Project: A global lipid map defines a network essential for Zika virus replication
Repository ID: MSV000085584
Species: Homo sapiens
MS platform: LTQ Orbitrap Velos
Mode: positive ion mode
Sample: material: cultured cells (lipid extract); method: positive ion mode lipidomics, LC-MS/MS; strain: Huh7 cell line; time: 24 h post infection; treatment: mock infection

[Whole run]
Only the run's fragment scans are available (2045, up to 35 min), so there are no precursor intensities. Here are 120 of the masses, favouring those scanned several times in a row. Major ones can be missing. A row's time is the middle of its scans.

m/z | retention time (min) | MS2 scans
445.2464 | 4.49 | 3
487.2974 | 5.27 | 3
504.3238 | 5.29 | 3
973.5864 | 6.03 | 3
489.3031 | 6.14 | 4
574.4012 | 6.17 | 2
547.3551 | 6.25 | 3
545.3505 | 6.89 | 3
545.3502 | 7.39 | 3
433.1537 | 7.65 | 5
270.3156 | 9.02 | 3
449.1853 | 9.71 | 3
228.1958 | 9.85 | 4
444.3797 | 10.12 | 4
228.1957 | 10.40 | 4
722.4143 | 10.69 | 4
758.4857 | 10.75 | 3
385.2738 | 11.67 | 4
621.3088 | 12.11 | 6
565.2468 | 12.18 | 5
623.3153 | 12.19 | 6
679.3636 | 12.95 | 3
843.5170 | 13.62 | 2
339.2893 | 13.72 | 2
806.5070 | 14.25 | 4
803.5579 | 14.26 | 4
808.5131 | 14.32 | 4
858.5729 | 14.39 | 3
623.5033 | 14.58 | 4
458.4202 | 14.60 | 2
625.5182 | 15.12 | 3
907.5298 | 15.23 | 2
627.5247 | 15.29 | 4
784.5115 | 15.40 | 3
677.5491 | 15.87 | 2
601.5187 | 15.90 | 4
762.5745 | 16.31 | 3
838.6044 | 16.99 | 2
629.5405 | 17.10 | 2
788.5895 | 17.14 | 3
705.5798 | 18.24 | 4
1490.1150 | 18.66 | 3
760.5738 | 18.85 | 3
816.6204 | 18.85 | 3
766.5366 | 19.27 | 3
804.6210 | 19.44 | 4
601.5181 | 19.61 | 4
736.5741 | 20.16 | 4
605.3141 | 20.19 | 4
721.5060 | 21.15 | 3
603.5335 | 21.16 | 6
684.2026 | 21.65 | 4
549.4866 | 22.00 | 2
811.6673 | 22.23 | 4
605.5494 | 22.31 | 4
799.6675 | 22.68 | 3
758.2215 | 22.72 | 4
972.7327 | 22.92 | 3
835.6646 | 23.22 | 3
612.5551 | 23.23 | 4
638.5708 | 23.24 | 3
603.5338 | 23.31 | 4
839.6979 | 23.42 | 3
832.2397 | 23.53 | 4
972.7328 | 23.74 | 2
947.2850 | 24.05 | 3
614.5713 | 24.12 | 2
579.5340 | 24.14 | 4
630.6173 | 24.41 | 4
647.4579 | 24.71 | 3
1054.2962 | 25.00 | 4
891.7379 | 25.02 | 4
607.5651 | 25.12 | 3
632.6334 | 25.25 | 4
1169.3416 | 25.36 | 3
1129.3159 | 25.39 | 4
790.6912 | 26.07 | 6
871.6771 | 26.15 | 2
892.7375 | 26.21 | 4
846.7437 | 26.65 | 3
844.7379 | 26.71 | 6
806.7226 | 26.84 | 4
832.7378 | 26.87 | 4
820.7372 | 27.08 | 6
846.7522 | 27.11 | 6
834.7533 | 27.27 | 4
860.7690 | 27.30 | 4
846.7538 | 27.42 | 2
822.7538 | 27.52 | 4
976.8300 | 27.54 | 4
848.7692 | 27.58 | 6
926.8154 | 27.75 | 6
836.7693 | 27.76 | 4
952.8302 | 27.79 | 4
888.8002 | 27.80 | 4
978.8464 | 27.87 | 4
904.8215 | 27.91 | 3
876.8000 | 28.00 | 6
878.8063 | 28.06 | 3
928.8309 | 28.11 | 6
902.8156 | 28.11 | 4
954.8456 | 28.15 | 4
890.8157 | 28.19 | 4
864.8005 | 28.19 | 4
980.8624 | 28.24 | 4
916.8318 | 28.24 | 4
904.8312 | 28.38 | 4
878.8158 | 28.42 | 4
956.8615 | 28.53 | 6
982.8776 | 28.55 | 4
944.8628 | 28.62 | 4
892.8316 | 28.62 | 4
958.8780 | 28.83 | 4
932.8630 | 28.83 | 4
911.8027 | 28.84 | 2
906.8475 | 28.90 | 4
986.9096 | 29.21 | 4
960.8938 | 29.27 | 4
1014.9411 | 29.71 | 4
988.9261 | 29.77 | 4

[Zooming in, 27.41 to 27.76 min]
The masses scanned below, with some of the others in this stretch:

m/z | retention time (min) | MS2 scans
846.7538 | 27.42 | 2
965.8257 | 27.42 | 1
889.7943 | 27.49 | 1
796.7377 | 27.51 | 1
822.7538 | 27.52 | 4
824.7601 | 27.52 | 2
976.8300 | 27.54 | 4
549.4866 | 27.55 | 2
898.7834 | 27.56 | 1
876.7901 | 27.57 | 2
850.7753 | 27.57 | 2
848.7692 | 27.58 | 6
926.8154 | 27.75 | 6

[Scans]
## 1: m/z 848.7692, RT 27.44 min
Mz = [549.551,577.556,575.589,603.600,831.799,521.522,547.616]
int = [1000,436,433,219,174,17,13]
Tentative composition C53H102NO6+. A better scan would help confirm this.

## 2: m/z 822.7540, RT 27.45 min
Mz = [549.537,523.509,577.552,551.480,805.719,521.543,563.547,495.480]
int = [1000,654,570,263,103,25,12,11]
The ion is C51H100NO6+. A better scan would help confirm this.

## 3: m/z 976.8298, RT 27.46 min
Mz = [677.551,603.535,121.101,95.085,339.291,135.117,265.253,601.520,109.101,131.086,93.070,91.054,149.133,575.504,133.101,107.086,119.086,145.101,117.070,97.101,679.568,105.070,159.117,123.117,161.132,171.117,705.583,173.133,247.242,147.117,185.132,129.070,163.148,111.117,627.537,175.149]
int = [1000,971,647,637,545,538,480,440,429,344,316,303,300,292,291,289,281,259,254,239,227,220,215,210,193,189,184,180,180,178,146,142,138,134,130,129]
Level 3: TG 60:8 | C63H106O6 | [M+NH4]+. Sum composition; the individual chains are not resolved.
Peaks:
  91.054 C7H7+
  93.070 C7H9+
  95.085 C7H11+
  97.101 C7H13+
  105.070 C8H9+
  107.086 C8H11+
  109.101 C8H13+
  111.117 C8H15+
  117.070 C9H9+
  119.086 C9H11+
  121.101 C9H13+
  123.117 C9H15+
  129.070 C10H9+
  131.086 C10H11+
  133.101 C10H13+
  135.117 C10H15+
  145.101 C11H13+
  147.117 C11H15+
  149.133 C11H17+
  159.117 C12H15+
  161.132 C12H17+
  163.148 C12H19+
  171.117 C13H15+
  173.133 C13H17+
  175.149 C13H19+
  185.132 C14H17+
  247.242 C18H31+
  265.253 C18H33O+
  339.291 C21H39O3+
  575.504 C37H67O4+
  601.520 C39H69O4+
  603.535 C39H71O4+
  677.551 C45H73O4+
  679.568 C45H75O4+
  705.583 C47H77O4+

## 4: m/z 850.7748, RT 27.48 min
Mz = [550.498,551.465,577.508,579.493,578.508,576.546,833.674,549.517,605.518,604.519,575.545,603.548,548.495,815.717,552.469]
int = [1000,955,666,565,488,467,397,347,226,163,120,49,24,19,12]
Tentative composition C53H102NO6+. Likely class: Glycerolipids. What was isolated is the M+2 isotope of that ion.

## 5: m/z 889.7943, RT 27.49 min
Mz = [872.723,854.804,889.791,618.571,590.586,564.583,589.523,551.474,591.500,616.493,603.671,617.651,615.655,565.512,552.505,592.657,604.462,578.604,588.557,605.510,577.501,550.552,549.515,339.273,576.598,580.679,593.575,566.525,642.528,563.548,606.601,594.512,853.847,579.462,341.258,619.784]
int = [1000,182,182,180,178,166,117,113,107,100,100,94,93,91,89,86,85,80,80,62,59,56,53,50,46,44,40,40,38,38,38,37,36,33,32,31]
Tentative composition C55H105N2O6+. Another ion of the same compound would help confirm this. Much of the strong signal is not assigned to this ion.

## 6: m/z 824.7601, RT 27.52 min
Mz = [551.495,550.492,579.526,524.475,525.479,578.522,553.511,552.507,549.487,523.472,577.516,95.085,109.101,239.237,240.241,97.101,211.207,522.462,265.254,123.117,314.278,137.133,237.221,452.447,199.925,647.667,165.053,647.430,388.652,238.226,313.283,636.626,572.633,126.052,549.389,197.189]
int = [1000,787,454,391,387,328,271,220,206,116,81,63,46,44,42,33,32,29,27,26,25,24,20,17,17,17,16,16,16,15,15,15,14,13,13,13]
The ion is C51H100NO6+. What was isolated is the M+2 isotope of that ion.

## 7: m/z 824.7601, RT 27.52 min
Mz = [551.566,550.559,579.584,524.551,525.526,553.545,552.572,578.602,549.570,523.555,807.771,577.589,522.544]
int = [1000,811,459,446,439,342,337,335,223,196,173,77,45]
The ion is C51H100NO6+. Likely class: Glycerolipids. What was isolated is the M+2 isotope of that ion.

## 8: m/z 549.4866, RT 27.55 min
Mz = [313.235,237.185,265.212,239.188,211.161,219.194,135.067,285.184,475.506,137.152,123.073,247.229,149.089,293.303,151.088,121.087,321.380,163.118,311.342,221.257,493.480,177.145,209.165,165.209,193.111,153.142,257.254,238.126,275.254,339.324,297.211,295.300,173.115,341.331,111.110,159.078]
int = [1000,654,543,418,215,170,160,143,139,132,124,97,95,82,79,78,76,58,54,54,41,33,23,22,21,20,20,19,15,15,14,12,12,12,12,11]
The ion is C35H65O4+. A better scan would help confirm this.

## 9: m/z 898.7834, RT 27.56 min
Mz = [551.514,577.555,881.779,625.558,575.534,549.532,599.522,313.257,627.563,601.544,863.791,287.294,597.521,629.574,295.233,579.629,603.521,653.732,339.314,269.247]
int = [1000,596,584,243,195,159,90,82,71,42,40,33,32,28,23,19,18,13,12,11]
Tentative composition C57H104NO6+.

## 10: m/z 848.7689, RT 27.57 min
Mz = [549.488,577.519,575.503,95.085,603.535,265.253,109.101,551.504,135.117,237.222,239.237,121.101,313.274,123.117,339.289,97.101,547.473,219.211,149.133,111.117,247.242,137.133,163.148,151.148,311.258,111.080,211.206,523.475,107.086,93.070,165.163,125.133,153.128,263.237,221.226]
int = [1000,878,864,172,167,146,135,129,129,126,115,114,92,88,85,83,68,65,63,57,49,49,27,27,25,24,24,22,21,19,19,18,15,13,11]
Lipid: TG 50:2 (C53H98O6, [M+NH4]+).
Peaks:
  95.085 C7H11+
  97.101 C7H13+
  109.101 C8H13+
  111.117 C8H15+
  121.101 C9H13+
  123.117 C9H15+
  135.117 C10H15+
  137.133 C10H17+
  149.133 C11H17+
  219.211 C16H27+
  237.222 C16H29O+
  239.237 C16H31O+
  247.242 C18H31+
  265.253 C18H33O+
  313.274 C19H37O3+
  339.289 C21H39O3+
  547.473 C35H63O4+
  549.488 C35H65O4+
  551.504 C35H67O4+
  575.503 C37H67O4+
  577.519 C37H69O4+
  603.535 C39H71O4+

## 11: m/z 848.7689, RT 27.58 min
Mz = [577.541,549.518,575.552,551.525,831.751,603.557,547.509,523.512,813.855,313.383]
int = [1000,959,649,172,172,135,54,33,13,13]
The ion is C53H102NO6+. A better scan would help confirm this.

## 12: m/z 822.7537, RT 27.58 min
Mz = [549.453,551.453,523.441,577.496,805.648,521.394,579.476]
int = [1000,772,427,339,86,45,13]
The ion is C51H100NO6+. A better scan would help confirm this. Much of the strong signal is not assigned to this ion.

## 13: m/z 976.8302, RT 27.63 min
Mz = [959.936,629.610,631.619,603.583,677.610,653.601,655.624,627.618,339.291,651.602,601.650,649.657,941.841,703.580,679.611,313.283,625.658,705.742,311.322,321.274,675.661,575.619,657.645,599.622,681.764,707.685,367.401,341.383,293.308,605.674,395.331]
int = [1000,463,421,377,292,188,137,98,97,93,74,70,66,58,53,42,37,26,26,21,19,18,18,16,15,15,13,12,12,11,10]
Tentative composition C63H110NO6+. Likely class: Glycerolipids.
Peaks:
  629.610 C39H81O5+
  631.619 C46H79+
  653.601 C48H77+
  655.624 C41H83O5+
  677.610 C43H81O5+

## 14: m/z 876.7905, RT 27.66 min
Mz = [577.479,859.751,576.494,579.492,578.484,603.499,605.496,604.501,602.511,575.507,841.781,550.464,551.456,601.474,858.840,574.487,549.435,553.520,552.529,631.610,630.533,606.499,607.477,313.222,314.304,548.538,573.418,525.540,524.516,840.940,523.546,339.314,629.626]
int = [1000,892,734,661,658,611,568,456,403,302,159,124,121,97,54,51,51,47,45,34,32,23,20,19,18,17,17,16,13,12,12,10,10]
Tentative composition C55H104NO6+. What was isolated is the M+2 isotope of that ion.

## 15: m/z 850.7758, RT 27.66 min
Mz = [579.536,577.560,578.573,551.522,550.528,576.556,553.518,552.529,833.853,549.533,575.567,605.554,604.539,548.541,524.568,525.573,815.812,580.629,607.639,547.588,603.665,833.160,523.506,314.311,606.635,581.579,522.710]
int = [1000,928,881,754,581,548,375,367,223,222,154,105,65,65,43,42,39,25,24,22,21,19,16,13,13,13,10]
The ion is C53H102NO6+. What was isolated is the M+2 isotope of that ion.

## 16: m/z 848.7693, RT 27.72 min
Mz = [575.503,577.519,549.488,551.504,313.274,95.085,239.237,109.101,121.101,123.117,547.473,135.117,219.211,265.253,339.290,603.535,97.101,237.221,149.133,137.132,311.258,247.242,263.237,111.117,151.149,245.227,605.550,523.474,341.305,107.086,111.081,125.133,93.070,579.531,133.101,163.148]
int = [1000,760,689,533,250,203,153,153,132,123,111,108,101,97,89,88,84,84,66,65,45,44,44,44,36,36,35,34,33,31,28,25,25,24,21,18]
Level 3: TG 50:2 | C53H98O6 | [M+NH4]+.
Peaks:
  95.085 C7H11+
  97.101 C7H13+
  109.101 C8H13+
  111.117 C8H15+
  121.101 C9H13+
  123.117 C9H15+
  135.117 C10H15+
  137.132 C10H17+
  149.133 C11H17+
  219.211 C16H27+
  237.221 C16H29O+
  239.237 C16H31O+
  247.242 C18H31+
  263.237 C18H31O+
  265.253 C18H33O+
  311.258 C19H35O3+
  313.274 C19H37O3+
  339.290 C21H39O3+
  547.473 C35H63O4+
  549.488 C35H65O4+
  551.504 C35H67O4+
  575.503 C37H67O4+
  577.519 C37H69O4+
  603.535 C39H71O4+

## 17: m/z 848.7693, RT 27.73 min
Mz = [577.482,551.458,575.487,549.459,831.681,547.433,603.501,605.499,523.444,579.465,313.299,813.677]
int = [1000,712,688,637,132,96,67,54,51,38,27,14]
Tentative composition C53H102NO6+. A better scan would help confirm this.

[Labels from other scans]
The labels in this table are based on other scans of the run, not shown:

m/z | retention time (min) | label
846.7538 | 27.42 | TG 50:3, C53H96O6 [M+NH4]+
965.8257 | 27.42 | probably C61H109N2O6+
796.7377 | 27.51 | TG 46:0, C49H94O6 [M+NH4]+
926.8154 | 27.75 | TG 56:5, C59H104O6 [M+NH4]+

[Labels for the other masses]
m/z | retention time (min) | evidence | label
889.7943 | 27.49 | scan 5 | tentatively C55H105N2O6+ (the spectrum may be mixed)
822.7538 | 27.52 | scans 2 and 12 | probably C51H100NO6+
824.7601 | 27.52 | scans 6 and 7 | perhaps an isotope peak of C51H100NO6+
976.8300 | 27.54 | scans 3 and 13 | TG 60:8, C63H106O6 [M+NH4]+
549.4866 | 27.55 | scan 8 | probably C35H65O4+
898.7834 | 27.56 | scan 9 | tentatively C57H104NO6+
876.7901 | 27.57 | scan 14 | perhaps an isotope peak of C55H104NO6+
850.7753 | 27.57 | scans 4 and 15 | perhaps an isotope peak of C53H102NO6+
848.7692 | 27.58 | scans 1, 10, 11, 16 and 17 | TG 50:2, C53H98O6 [M+NH4]+